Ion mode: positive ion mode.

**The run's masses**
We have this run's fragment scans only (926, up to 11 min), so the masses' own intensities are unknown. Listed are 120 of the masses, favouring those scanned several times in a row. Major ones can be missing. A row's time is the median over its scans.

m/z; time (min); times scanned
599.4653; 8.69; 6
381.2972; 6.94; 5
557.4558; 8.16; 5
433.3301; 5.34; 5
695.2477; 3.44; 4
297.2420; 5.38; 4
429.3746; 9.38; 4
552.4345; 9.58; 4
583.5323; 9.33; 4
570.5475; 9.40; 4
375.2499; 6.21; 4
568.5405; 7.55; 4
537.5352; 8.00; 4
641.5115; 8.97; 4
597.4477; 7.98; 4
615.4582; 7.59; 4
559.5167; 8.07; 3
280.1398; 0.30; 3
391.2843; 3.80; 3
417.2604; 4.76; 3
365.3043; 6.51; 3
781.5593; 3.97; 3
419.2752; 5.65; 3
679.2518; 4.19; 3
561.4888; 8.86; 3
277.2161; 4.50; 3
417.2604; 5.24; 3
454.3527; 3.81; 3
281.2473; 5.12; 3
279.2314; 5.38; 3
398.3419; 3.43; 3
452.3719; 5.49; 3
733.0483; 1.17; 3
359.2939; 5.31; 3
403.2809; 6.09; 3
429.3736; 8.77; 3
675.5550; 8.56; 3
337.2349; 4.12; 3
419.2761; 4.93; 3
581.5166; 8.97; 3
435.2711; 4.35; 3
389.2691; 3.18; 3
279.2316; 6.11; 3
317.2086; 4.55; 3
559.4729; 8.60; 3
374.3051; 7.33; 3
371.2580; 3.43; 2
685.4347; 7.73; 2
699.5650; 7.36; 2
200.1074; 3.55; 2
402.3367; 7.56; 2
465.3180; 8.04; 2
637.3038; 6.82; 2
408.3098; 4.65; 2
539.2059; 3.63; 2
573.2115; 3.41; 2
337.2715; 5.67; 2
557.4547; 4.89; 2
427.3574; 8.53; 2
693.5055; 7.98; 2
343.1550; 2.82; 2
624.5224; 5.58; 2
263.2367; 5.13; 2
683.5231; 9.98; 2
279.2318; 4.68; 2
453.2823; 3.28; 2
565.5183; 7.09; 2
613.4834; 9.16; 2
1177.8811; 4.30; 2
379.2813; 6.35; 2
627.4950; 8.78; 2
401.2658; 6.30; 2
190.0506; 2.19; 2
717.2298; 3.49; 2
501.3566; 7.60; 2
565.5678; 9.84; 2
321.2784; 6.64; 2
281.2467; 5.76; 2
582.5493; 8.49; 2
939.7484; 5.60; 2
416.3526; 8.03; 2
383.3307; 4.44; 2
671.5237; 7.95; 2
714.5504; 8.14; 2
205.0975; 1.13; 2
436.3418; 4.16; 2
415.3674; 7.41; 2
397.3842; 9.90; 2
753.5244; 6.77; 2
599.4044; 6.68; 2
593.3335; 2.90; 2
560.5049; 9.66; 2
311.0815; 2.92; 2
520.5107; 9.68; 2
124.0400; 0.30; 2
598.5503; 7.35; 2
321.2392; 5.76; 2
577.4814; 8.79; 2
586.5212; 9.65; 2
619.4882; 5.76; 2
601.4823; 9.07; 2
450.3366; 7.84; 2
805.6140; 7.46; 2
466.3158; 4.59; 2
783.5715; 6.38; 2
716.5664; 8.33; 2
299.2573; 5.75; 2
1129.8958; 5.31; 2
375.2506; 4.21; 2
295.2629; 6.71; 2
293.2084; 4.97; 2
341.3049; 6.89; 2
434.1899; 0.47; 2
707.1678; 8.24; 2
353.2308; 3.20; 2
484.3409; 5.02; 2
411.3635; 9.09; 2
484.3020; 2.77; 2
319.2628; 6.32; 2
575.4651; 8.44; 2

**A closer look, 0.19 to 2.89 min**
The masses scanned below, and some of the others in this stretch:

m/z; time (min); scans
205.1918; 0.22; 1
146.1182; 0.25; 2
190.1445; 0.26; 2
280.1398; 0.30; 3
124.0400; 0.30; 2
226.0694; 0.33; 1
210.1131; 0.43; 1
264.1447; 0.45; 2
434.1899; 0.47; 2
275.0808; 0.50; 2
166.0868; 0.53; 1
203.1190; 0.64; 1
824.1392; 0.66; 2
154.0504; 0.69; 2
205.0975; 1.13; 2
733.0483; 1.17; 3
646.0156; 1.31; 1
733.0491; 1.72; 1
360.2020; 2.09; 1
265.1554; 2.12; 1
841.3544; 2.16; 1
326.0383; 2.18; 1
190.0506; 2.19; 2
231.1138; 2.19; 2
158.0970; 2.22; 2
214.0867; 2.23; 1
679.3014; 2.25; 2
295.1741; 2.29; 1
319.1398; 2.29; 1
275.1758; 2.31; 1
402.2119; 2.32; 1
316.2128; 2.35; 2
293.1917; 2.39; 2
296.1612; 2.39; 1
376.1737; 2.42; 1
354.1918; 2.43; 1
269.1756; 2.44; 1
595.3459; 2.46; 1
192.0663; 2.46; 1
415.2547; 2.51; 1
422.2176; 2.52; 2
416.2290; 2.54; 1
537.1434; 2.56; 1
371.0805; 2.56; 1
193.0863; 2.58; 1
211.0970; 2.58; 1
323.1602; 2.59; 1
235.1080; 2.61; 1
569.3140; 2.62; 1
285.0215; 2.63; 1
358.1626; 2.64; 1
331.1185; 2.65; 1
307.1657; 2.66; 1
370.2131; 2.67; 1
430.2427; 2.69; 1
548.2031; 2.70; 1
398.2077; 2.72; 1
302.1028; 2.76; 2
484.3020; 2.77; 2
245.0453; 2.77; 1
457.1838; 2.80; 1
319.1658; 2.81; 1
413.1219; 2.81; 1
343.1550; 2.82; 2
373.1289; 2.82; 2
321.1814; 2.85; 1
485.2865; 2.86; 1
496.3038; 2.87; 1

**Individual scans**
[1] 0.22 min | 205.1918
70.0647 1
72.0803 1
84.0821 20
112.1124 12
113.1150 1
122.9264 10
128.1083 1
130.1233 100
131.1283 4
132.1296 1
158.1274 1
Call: Tentatively 3-[4-(3-hydroxypropylamino)butylamino]propan-1-ol, OCCCNCCCCNCCCO (C10H24N2O2, [M+H]+). Confidence 0.68. Class: Organonitrogen compounds.
Chance of each structure for C10H24N2O2 [M+H]+:
- 3-[4-(3-hydroxypropylamino)butylamino]propan-1-ol, OCCCNCCCCNCCCO: 0.68
- other: 0.32
Peaks:
- 84.0821: C5H10N+
- 112.1124: C7H14N+
- 130.1233: C7H16NO+ loss of C3H9NO

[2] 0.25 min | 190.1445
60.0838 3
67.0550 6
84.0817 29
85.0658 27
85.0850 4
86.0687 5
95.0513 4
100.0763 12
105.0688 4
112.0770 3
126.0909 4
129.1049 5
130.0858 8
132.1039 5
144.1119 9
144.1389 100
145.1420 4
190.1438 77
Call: C9H20NO3+; most likely C9H19NO3 as [M+H]+. No structure assigned. Confidence 0.73.
Peaks:
- 67.0550: C5H7+
- 84.0817: C5H10N+
- 85.0658: C5H9O+
- 100.0763: C5H10NO+ loss of C4H10O2
- 130.0858: C6H12NO2+ loss of C3H8O
- 144.1389: C8H18NO+ loss of CH2O2
- 190.1438: C9H20NO3+ precursor

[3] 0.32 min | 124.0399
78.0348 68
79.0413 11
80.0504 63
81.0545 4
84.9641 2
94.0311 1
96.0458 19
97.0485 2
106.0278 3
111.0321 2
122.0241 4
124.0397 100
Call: Putatively nicotinic acid (C6H5NO2, [M+H]+): O=C(O)c1cccnc1. Class: Pyridines and derivatives.
Peaks:
- 78.0348: C5H4N+ loss of CH2O2
- 80.0504: C5H6N+ loss of CO2
- 96.0458: C5H6NO+ loss of CO
- 106.0278: C6H4NO+ loss of H2O
- 124.0397: C6H6NO2+ precursor

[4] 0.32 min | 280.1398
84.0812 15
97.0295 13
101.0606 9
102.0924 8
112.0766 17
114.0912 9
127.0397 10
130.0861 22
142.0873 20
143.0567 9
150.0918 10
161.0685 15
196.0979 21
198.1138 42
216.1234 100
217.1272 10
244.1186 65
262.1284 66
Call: C11H22NO7+; most likely C11H21NO7 as [M+H]+. No structure assigned. Confidence 0.98. Class: Carboxylic acids and derivatives.
Chance of each structure for C11H21NO7 [M+H]+:
- CC(C)C(NCC(=O)C(O)C(O)C(O)CO)C(=O)O: 0.22
- N-(1-Deoxy-1-fructosyl)valine, CC(C)C(NCC1(O)OC(CO)C(O)C1O)C(=O)O: 0.20
- N-(1-deoxy-fructopyranos-1-yl)-valine betaine, CC(C)C(NCC1(O)OCC(O)C(O)C1O)C(=O)O: 0.19
- CC(C)C(NC(C=O)C(O)C(O)C(O)CO)C(=O)O: 0.08
- other: 0.31
Peaks:
- 84.0812: C5H10N+
- 97.0295: C5H5O2+
- 101.0606: C5H9O2+
- 102.0924: C5H12NO+
- 112.0766: C6H10NO+
- 114.0912: C6H12NO+
- 127.0397: C6H7O3+
- 130.0861: C6H12NO2+
- 142.0873: C7H12NO2+
- 150.0918: C9H12NO+
- 196.0979: C10H14NO3+
- 198.1138: C10H16NO3+
- 216.1234: C10H18NO4+ loss of CH2O2 + H2O
- 244.1186: C11H18NO5+ loss of 2 H2O
- 262.1284: C11H20NO6+ loss of H2O

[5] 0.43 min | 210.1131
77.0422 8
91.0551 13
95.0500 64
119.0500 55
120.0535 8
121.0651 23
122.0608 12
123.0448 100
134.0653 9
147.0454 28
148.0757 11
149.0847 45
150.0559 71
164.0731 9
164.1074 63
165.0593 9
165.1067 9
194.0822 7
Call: C11H16NO3+; most likely C11H15NO3 as [M+H]+. No structure assigned. Confidence 0.98. Class: Carboxylic acids and derivatives.
Chance of each structure for C11H15NO3 [M+H]+:
- CN(C)C(Cc1ccc(O)cc1)C(=O)O: 0.48
- CN(C)C(Cc1ccc(O)cc1)OC=O (in silico): 0.06
- other: 0.46
Peaks:
- 91.0551: C7H7+
- 95.0500: C6H7O+
- 119.0500: C8H7O+ loss of C3H9NO2
- 121.0651: C8H9O+ loss of C3H7NO2
- 122.0608: C7H8NO+ loss of C4H8O2
- 123.0448: C7H7O2+ loss of C4H9NO
- 147.0454: C9H7O2+
- 148.0757: C9H10NO+ loss of C2H6O2
- 150.0559: C8H8NO2+ loss of C3H8O
- 164.1074: C10H14NO+ loss of CH2O2
- 194.0822: C10H12NO3+ loss of CH4

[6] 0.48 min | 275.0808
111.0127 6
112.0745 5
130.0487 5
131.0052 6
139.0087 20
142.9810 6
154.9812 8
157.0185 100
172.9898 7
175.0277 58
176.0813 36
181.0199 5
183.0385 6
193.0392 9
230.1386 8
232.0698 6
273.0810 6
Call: Formula candidates: C9H15N4O4S+, score 0.25. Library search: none.

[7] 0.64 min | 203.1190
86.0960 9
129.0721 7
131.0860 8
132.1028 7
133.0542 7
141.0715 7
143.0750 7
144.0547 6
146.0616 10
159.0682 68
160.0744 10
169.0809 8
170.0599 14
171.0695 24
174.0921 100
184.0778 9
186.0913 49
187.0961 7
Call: Ion formula C12H15N2O+; adduct and structure open. Confidence 1.00.
Peaks:
- 131.0860: C10H11+ loss of C2H4N2O
- 141.0715: C11H9+ loss of CH6N2O
- 146.0616: C9H8NO+ loss of C3H7N
- 174.0921: C11H12NO+ loss of CH3N
- 186.0913: C12H12NO+ loss of NH3

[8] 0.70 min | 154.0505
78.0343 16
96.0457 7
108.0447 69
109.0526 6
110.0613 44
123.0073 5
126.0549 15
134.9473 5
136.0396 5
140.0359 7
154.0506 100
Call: C7H8NO3+; most likely C7H7NO3 as [M+H]+. No structure assigned. Confidence 0.98. Class: Pyridines and derivatives.
Chance of each structure for C7H7NO3 [M+H]+:
- 1-Methyl-6-oxo-1,6-dihydropyridine-3-carboxylic acid, Cn1cc(C(=O)O)ccc1=O: 0.18
- other: 0.82
Peaks:
- 78.0343: C5H4N+ loss of C2H4O3
- 96.0457: C5H6NO+ loss of C2H2O2
- 108.0447: C6H6NO+ loss of CH2O2
- 110.0613: C6H8NO+ loss of CO2
- 126.0549: C6H8NO2+ loss of CO
- 136.0396: C7H6NO2+ loss of H2O
- 140.0359: C6H6NO3+ loss of CH2
- 154.0506: C7H8NO3+ precursor

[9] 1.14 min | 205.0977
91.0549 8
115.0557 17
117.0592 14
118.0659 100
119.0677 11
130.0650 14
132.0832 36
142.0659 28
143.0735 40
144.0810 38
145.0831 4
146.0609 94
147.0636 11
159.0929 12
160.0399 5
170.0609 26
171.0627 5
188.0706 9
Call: Neutral formula C11H12N2O2 ([M+H]+); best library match Tryptophan, SMILES NC(Cc1c[nH]c2ccccc12)C(=O)O. Belongs to Organoheterocyclic compounds > Indoles and derivatives.
Peaks:
- 91.0549: C7H7+
- 115.0557: C9H7+ loss of C2H6N2O2
- 118.0659: C8H8N+ (*c1c[nH]c2ccccc12)
- 130.0650: C9H8N+ indolylmethyl (quinolinium)
- 142.0659: C10H8N+ loss of CH5NO2
- 144.0810: C10H10N+ loss of CH3NO2
- 146.0609: C9H8NO+ loss of C2H5NO
- 159.0929: C10H11N2+ tryptophan immonium
- 170.0609: C11H8NO+ loss of H2O + NH3
- 188.0706: C11H10NO2+ loss of NH3

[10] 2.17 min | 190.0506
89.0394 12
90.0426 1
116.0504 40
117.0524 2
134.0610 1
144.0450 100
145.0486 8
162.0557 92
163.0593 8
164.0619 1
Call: Kynurenic acid, C10H7NO3, [M+H]+, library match (level 2). SMILES O=C(O)c1cc(O)c2ccccc2n1. (Organoheterocyclic compounds / Quinolines and derivatives).
Peaks:
- 89.0394: C7H5+
- 116.0504: C8H6N+ loss of C2H2O3
- 144.0450: C9H6NO+ loss of CH2O2
- 162.0557: C9H8NO2+ loss of CO

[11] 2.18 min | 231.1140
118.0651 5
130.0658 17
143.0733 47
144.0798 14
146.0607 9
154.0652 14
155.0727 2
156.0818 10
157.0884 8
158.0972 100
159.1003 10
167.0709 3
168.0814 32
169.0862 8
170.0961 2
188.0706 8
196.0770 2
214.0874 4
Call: [M+H]+ of Tetrahydroharman-3-carboxylic acid (C13H14N2O2); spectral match. c1cccc2[nH]c3c(c12)CC(C(=O)O)NC3C A positional isomer or stereoisomer could give the same spectrum. Belongs to Alkaloids and derivatives > Harmala alkaloids.
Peaks:
- 118.0651: C8H8N+
- 130.0658: C9H8N+ indolylmethyl (quinolinium)
- 146.0607: C9H8NO+ loss of C4H7NO
- 154.0652: C11H8N+ loss of C2H7NO2
- 156.0818: C11H10N+ loss of C2H5NO2
- 158.0972: C11H12N+ loss of C2H3NO2
- 168.0814: C12H10N+ loss of CH5NO2
- 170.0961: C12H12N+ loss of CH3NO2
- 188.0706: C11H10NO2+ loss of C2H5N
- 196.0770: C13H10NO+ loss of H2O + NH3
- 214.0874: C13H12NO2+ loss of NH3

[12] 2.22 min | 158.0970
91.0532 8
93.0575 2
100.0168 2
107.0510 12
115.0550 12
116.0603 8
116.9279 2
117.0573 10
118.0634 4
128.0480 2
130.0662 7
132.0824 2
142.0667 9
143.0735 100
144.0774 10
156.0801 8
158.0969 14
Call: Ion formula C11H12N+; adduct and structure open. May be an in-source fragment. Confidence 1.00.
Peaks:
- 91.0532: C7H7+ loss of C4H5N
- 115.0550: C9H7+ loss of C2H5N
- 130.0662: C9H8N+ loss of C2H4
- 142.0667: C10H8N+ loss of CH4
- 158.0969: C11H12N+ precursor

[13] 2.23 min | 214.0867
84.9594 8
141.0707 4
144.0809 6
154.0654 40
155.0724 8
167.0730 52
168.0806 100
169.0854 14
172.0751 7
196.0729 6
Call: Elutes with scan 11, and together they fit one molecule, C13H14N2O2, as [M+H]+ there and [M+H-NH3]+ here. The ion is then C13H12NO2+.
Chance of each structure for C13H11NO2 [M+H]+:
- 5-(1H-indol-3-yl)penta-2,4-dienoic acid, O=C(O)C=CC=Cc1c[nH]c2ccccc12: 0.07
- 2-(3H-pyrrolo[1,2-a]indol-3-yl)acetic acid, O=C(O)CC1C=Cn2c1cc1ccccc12: 0.05
- other: 0.88
Peaks:
- 141.0707: C11H9+ loss of C2H3NO2
- 144.0809: C10H10N+ loss of C3H2O2
- 154.0654: C11H8N+ loss of C2H4O2
- 168.0806: C12H10N+ loss of CH2O2
- 172.0751: C11H10NO+ loss of C2H2O

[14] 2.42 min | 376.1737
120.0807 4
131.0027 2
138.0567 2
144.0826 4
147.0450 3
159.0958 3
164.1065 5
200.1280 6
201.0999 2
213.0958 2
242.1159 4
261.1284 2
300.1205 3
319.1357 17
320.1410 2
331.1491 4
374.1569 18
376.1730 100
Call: Tentative composition C15H26N3O8+. The call may need more than this one scan. Confidence 0.54.
Peaks:
- 120.0807: C8H10N+
- 138.0567: C7H8NO2+
- 144.0826: C10H10N+
- 147.0450: C9H7O2+
- 164.1065: C10H14NO+
- 200.1280: C10H18NO3+
- 300.1205: C12H18N3O6+ loss of C3H8O2
- 331.1491: C14H23N2O7+ loss of CH3NO
- 376.1730: C15H26N3O8+ precursor

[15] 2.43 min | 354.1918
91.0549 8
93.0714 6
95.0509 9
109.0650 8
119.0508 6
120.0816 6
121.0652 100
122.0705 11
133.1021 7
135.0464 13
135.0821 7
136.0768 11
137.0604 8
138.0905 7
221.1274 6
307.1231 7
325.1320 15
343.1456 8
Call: Fragments with one fitting formula: 135.0821 C9H11O+, 133.1021 C10H13+, 120.0816 C8H10N+, 93.0714 C7H9+, 91.0549 C7H7+. No formula scored well. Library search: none.

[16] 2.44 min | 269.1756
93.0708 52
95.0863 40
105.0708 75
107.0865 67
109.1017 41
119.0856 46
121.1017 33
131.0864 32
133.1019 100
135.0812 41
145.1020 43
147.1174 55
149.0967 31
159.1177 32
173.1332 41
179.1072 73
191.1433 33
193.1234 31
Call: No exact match. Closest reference: artemisinin, CC1CCC2C(C)C(=O)OC3OC4(C)CCC1C32OO4 ([M+H]+ 283.1540), shifted by -13.9793 (+H2 -O). (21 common, 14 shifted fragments) Likely C15H24O4, observed as [M+H]+. Suggests a carbonyl reduced to CH2. Treat the relationship as a lead only.
Peaks:
- 93.0708: C7H9+
- 95.0863: C7H11+
- 105.0708: C8H9+
- 107.0865: C8H11+
- 109.1017: C8H13+
- 119.0856: C9H11+
- 131.0864: C10H11+
- 133.1019: C10H13+
- 135.0812: C9H11O+
- 145.1020: C11H13+
- 147.1174: C11H15+
- 149.0967: C10H13O+
- 159.1177: C12H15+
- 173.1332: C13H17+
- 179.1072: C11H15O2+ loss of C4H10O2
- 191.1433: C13H19O+ loss of C2H6O3
- 193.1234: C12H17O2+ loss of C3H8O2

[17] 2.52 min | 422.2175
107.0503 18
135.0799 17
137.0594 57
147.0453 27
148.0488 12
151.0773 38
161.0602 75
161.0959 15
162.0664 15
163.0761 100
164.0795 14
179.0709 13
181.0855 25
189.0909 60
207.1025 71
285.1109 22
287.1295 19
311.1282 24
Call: C22H32NO7+; most likely C22H28O7 as [M+NH4]+. No structure assigned. Confidence 0.97.
Peaks:
- 107.0503: C7H7O+
- 135.0799: C9H11O+
- 137.0594: C8H9O2+
- 147.0453: C9H7O2+
- 161.0602: C10H9O2+
- 161.0959: C11H13O+
- 163.0761: C10H11O2+
- 179.0709: C10H11O3+
- 181.0855: C10H13O3+
- 189.0909: C12H13O2+
- 207.1025: C12H15O3+
- 287.1295: C17H19O4+
- 311.1282: C19H19O4+

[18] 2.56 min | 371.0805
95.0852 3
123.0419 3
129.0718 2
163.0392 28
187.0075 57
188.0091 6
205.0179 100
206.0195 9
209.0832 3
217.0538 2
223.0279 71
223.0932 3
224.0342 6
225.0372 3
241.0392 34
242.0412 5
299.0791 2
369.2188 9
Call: Formula candidates: C17H15N4O4S+, score 0.21. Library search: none.

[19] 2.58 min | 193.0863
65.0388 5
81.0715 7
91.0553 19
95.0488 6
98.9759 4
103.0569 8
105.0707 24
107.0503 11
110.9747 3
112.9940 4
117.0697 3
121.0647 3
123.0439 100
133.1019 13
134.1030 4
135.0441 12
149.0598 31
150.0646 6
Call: Ion formula C11H13O3+; adduct and structure open. Confidence 1.00.
Peaks:
- 65.0388: C5H5+
- 81.0715: C6H9+
- 91.0553: C7H7+
- 95.0488: C6H7O+ loss of C5H6O2
- 105.0707: C8H9+ loss of C3H4O3
- 107.0503: C7H7O+ loss of C4H6O2
- 123.0439: C7H7O2+ loss of C4H6O
- 135.0441: C8H7O2+ loss of C3H6O
- 149.0598: C9H9O2+ loss of C2H4O

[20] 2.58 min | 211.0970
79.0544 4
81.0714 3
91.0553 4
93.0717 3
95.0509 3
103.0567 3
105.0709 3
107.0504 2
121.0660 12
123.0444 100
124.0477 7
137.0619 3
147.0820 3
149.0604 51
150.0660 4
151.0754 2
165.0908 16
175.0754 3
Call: Tentatively O=C(O)CCCCc1cc(O)cc(O)c1 (C11H14O4, [M+H]+). Confidence 0.58.
Chance of each structure for C11H14O4 [M+H]+:
- O=C(O)CCCCc1cc(O)cc(O)c1: 0.58
- 5-34DiHydroxyPhenylValeric acid, O=C(O)CCCCc1ccc(O)c(O)c1: 0.06
- other: 0.36
Peaks:
- 121.0660: C8H9O+ loss of C3H6O3
- 123.0444: C7H7O2+ loss of C4H8O2
- 149.0604: C9H9O2+ loss of C2H6O2
- 165.0908: C10H13O2+ loss of CH2O2

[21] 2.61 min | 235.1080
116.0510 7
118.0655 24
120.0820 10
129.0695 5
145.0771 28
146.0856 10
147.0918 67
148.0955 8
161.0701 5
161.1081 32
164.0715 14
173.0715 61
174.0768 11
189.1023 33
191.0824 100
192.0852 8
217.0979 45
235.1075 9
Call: Tentatively 4-(2-hydroxyethyl)-6,7-dimethyl-1H-quinoxaline-2,3-dione, Cc1cc2[nH]c(=O)c(=O)n(CCO)c2cc1C (C12H14N2O3, [M+H]+). Confidence 0.57.
Chance of each structure for C12H14N2O3 [M+H]+:
- 4-(2-hydroxyethyl)-6,7-dimethyl-1H-quinoxaline-2,3-dione, Cc1cc2[nH]c(=O)c(=O)n(CCO)c2cc1C: 0.57
- other: 0.43
Peaks:
- 116.0510: C8H6N+
- 118.0655: C8H8N+
- 120.0820: C8H10N+
- 129.0695: C10H9+
- 145.0771: C9H9N2+ loss of C3H6O3
- 147.0918: C9H11N2+ loss of C3H4O3
- 161.1081: C10H13N2+ loss of C2H2O3
- 164.0715: C9H10NO2+ loss of C3H5NO
- 173.0715: C10H9N2O+ loss of C2H6O2
- 189.1023: C11H13N2O+ loss of CH2O2
- 191.0824: C10H11N2O2+ loss of C2H4O
- 217.0979: C12H13N2O2+ loss of H2O
- 235.1075: C12H15N2O3+ precursor

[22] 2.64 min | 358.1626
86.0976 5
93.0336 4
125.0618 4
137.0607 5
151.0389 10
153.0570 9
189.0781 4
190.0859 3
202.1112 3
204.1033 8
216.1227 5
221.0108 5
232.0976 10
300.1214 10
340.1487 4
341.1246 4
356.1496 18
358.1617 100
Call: Fragments with one fitting formula: 86.0976 C5H12N+. Possible markers: 86.0976 (leucine or isoleucine immonium). Formula candidates: C18H25NNaO5+, score 0.09. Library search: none.

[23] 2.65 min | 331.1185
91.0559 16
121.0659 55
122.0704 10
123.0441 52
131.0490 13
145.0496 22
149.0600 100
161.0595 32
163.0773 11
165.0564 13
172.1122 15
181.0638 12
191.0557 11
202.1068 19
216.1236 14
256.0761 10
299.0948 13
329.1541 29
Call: C18H19O6+; most likely C18H18O6 as [M+H]+. No structure assigned. Confidence 0.84.
Chance of each structure for C18H18O6 [M+H]+:
- Americanol A, OCC=Cc1ccc2c(c1)OC(CO)C(c1ccc(O)c(O)c1)O2: 0.20
- 3,4-bis[(3,4-dihydroxyphenyl)methyl]oxolan-2-one, O=C1OCC(Cc2ccc(O)c(O)c2)C1Cc1ccc(O)c(O)c1: 0.03
- other: 0.77
Peaks:
- 121.0659: C8H9O+
- 123.0441: C7H7O2+
- 131.0490: C9H7O+
- 145.0496: C6H9O4+
- 149.0600: C9H9O2+
- 161.0595: C10H9O2+
- 165.0564: C9H9O3+
- 191.0557: C7H11O6+
- 299.0948: C17H15O5+ loss of CH4O

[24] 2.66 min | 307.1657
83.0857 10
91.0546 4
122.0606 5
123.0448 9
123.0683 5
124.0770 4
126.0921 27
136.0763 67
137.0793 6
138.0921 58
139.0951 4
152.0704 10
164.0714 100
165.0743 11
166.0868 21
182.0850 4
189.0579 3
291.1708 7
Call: Ion formula C16H23N2O4+; adduct and structure open. Confidence 0.99.
Peaks:
- 83.0857: C6H11+
- 122.0606: C7H8NO+
- 123.0448: C7H7O2+
- 124.0770: C7H10NO+
- 126.0921: C7H12NO+
- 136.0763: C8H10NO+
- 138.0921: C8H12NO+
- 152.0704: C8H10NO2+
- 164.0714: C9H10NO2+
- 166.0868: C9H12NO2+

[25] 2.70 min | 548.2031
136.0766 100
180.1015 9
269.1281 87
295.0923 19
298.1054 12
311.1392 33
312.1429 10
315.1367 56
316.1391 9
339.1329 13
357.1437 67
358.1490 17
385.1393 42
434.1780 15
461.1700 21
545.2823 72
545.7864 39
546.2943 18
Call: Tentative composition C29H30N3O8+. Confidence 0.59.
Chance of each structure for C29H29N3O8 [M+H]+:
- CC(=O)NC1Cc2ccc(cc2)Oc2cc(ccc2O)CC(C(=O)O)N=C(O)C(Cc2ccc(O)cc2)N=C1O: 0.23
- CC(=O)NC1Cc2cccc(c2)Oc2cc(ccc2O)CC(C(=O)O)NC(=O)C(Cc2ccc(O)cc2)NC1=O: 0.17
- other: 0.60
Peaks:
- 136.0766: C8H10NO+
- 180.1015: C10H14NO2+
- 269.1281: C16H17N2O2+
- 295.0923: C13H15N2O6+
- 298.1054: C12H16N3O6+
- 311.1392: C18H19N2O3+
- 357.1437: C19H21N2O5+
- 385.1393: C20H21N2O6+
- 461.1700: C26H25N2O6+ loss of C3H5NO2

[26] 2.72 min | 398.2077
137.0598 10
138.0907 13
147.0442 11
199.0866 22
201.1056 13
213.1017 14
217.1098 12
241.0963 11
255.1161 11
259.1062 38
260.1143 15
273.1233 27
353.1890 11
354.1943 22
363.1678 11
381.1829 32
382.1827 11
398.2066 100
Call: Tentative composition C22H28N3O4+. Confidence 0.64.
Peaks:
- 137.0598: C8H9O2+
- 138.0907: C8H12NO+
- 147.0442: C9H7O2+
- 199.0866: C12H11N2O+
- 213.1017: C13H13N2O+
- 241.0963: C14H13N2O2+
- 255.1161: C20H15+
- 273.1233: C15H17N2O3+
- 353.1890: C21H25N2O3+ loss of CH3NO
- 381.1829: C22H25N2O4+ loss of NH3
- 398.2066: C22H28N3O4+ precursor

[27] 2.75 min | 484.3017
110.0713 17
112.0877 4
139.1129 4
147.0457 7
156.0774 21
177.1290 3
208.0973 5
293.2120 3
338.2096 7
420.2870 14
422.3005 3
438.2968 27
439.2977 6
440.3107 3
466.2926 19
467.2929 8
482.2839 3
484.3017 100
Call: Mass differences fit H2O to 466.2926, CH2O2 to 438.2968, CH2O2 + H2O to 420.2870. Formula candidates: C24H42N3O7+, score 0.69. Top candidate: [M+H]+ of C24H41N3O7. If C24H42N3O7+: assigned ions: 466.2926 C24H40N3O6+, 440.3107 C23H42N3O5+, 438.2968 C23H40N3O5+, 422.3005 C23H40N3O4+, 420.2870 C23H38N3O4+, 338.2096 C17H28N3O4+, 293.2120 C18H29O3+, 208.0973 C11H14NO3+, 177.1290 C12H17O+, 156.0774 C6H10N3O2+, 147.0457 C9H7O2+, 139.1129 C9H15O+, 112.0877 C5H10N3+, 110.0713 C5H8N3+. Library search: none.

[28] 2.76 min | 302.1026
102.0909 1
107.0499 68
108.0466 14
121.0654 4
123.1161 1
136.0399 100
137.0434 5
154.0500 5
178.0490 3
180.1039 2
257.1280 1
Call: C16H16NO5+; most likely C16H15NO5 as [M+H]+. No structure assigned. Confidence 0.98. Class: Benzene and substituted derivatives.
Peaks:
- 107.0499: C7H7O+
- 136.0399: C7H6NO2+
- 154.0500: C7H8NO3+

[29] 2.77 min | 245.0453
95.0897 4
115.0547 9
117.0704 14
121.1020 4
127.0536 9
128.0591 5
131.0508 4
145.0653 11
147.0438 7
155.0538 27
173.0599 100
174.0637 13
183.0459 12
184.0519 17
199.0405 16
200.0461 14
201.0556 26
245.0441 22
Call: Tentatively Urolithin C, O=c1oc2cc(O)ccc2c2cc(O)c(O)cc12 or a related isomer (C13H8O5, [M+H]+). Confidence 0.63.
Chance of each structure for C13H8O5 [M+H]+:
- Urolithin C, O=c1oc2cc(O)ccc2c2cc(O)c(O)cc12: 0.25
- urolithin M7, O=c1oc2cc(O)ccc2c2c(O)cc(O)cc12: 0.22
- 1,3,8-trihydroxybenzo[c]chromen-6-one, O=c1oc2cc(O)cc(O)c2c2ccc(O)cc12: 0.14
- other: 0.39
Peaks:
- 115.0547: C9H7+
- 127.0536: C10H7+
- 145.0653: C10H9O+ loss of C3O4
- 147.0438: C9H7O2+ loss of C4H2O3
- 173.0599: C11H9O2+ loss of C2O3
- 183.0459: C12H7O2+ loss of CH2O3
- 199.0405: C12H7O3+ loss of CH2O2
- 201.0556: C12H9O3+ loss of CO2
- 245.0441: C13H9O5+ precursor

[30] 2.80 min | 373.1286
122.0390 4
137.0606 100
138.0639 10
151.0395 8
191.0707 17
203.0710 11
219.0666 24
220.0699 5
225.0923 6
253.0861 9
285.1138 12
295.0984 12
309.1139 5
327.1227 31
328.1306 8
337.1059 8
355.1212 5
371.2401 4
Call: C20H21O7+; most likely C20H20O7 as [M+H]+. No structure assigned. Confidence 0.95.
Peaks:
- 137.0606: C8H9O2+
- 151.0395: C8H7O3+
- 191.0707: C11H11O3+
- 203.0710: C12H11O3+
- 219.0666: C12H11O4+
- 225.0923: C15H13O2+
- 253.0861: C16H13O3+
- 285.1138: C17H17O4+ loss of C3H4O3
- 295.0984: C18H15O4+ loss of C2H6O3
- 309.1139: C19H17O4+ loss of CH2O2 + H2O
- 327.1227: C19H19O5+ loss of CH2O2
- 337.1059: C20H17O5+ loss of 2 H2O
- 355.1212: C20H19O6+ loss of H2O

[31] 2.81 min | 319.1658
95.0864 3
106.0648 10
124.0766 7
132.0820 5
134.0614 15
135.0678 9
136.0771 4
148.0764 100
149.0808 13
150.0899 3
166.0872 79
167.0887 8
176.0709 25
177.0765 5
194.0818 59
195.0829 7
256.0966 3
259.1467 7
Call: C17H23N2O4+; most likely C17H22N2O4 as [M+H]+. No structure assigned. Confidence 0.87.
Peaks:
- 106.0648: C7H8N+
- 124.0766: C7H10NO+
- 132.0820: C9H10N+
- 134.0614: C8H8NO+
- 136.0771: C8H10NO+
- 148.0764: C9H10NO+
- 166.0872: C9H12NO2+
- 176.0709: C10H10NO2+
- 194.0818: C10H12NO3+
- 259.1467: C15H19N2O2+ loss of C2H4O2

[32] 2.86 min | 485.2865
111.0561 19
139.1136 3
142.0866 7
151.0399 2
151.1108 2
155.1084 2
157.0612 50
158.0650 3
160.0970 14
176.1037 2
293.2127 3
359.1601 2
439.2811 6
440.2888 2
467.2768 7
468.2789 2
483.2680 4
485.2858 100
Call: Mass differences fit H2O to 467.2768, CH2O2 to 439.2811. Fragments with one fitting formula: 111.0561 C5H7N2O+. No formula scored well. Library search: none.

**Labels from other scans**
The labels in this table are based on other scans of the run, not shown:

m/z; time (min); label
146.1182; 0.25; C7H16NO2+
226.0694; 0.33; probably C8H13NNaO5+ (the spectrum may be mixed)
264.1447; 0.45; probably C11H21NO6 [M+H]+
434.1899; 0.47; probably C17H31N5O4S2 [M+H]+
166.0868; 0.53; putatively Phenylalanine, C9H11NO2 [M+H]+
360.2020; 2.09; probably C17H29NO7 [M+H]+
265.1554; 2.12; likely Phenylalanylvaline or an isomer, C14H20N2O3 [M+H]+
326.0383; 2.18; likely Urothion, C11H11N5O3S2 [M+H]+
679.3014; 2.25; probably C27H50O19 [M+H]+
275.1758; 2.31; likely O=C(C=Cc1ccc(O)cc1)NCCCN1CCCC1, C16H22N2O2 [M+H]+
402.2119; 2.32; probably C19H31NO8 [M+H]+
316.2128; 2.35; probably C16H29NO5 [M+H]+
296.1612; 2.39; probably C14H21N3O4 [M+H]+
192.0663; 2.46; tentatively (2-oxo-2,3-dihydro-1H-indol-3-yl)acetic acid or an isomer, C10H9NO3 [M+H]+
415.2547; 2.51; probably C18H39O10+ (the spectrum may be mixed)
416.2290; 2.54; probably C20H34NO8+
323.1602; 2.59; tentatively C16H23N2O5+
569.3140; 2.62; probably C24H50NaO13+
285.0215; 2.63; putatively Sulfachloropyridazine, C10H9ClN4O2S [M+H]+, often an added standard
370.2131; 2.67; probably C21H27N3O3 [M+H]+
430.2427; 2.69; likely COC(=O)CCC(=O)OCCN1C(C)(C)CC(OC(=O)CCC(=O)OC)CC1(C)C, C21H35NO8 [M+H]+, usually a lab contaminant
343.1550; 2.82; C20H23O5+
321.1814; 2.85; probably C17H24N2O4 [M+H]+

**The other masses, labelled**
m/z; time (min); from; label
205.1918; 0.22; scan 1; tentatively 3-[4-(3-hydroxypropylamino)butylamino]propan-1-ol, C10H24N2O2 [M+H]+
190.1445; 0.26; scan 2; probably C9H19NO3 [M+H]+
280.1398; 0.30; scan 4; probably C11H21NO7 [M+H]+
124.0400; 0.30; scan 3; putatively nicotinic acid, C6H5NO2 [M+H]+
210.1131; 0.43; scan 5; probably C11H15NO3 [M+H]+
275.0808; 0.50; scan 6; no label
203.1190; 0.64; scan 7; C12H15N2O+
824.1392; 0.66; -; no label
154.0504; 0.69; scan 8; probably C7H7NO3 [M+H]+
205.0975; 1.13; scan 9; putatively Tryptophan, C11H12N2O2 [M+H]+
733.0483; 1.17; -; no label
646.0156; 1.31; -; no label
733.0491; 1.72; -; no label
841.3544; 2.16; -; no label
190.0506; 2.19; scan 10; putatively Kynurenic acid, C10H7NO3 [M+H]+
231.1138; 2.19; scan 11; putatively Tetrahydroharman-3-carboxylic acid, C13H14N2O2 [M+H]+
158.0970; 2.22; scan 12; C11H12N+
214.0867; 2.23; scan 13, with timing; probably [M+H-NH3]+ of the molecule that gives 231.1138 (putatively Tetrahydroharman-3-carboxylic acid)
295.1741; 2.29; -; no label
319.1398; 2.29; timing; probably [M+2Na-H]+ of the molecule that gives 275.1758 (likely O=C(C=Cc1ccc(O)cc1)NCCCN1CCCC1)
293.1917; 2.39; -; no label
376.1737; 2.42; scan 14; tentatively C15H26N3O8+
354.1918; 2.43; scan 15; no label
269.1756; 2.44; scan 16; probably C15H24O4 [M+H]+
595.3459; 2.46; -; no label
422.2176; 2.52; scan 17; probably C22H28O7 [M+NH4]+
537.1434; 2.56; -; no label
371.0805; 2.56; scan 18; no label
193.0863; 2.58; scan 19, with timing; probably [M+H-H2O]+ of the molecule that gives 211.0970 (tentatively O=C(O)CCCCc1cc(O)cc(O)c1)
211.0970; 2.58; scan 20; tentatively O=C(O)CCCCc1cc(O)cc(O)c1, C11H14O4 [M+H]+
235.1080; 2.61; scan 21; tentatively 4-(2-hydroxyethyl)-6,7-dimethyl-1H-quinoxaline-2,3-dione, C12H14N2O3 [M+H]+
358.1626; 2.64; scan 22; no label
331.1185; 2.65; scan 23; probably C18H18O6 [M+H]+
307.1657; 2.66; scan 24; C16H23N2O4+
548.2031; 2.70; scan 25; tentatively C29H30N3O8+
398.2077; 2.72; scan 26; tentatively C22H28N3O4+
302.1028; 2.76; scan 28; probably C16H15NO5 [M+H]+
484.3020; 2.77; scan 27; no label
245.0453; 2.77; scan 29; tentatively Urolithin C or an isomer, C13H8O5 [M+H]+
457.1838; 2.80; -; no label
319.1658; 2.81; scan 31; probably C17H22N2O4 [M+H]+
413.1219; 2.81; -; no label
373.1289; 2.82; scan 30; probably C20H20O7 [M+H]+
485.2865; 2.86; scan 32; no label
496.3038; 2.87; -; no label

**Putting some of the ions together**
- At 2.19 min, 2 masses probably come from one molecule, putatively Tetrahydroharman-3-carboxylic acid (C13H14N2O2): 231.1138 [M+H]+ and 214.0867 [M+H-NH3]+.
- At 2.31 min, 2 masses probably come from one molecule, likely O=C(C=Cc1ccc(O)cc1)NCCCN1CCCC1 (C16H22N2O2): 275.1758 [M+H]+ and 319.1398 [M+2Na-H]+.
- At 2.58 min, 2 masses probably come from one molecule, tentatively O=C(O)CCCCc1cc(O)cc(O)c1 (C11H14O4): 211.0970 [M+H]+ and 193.0863 [M+H-H2O]+.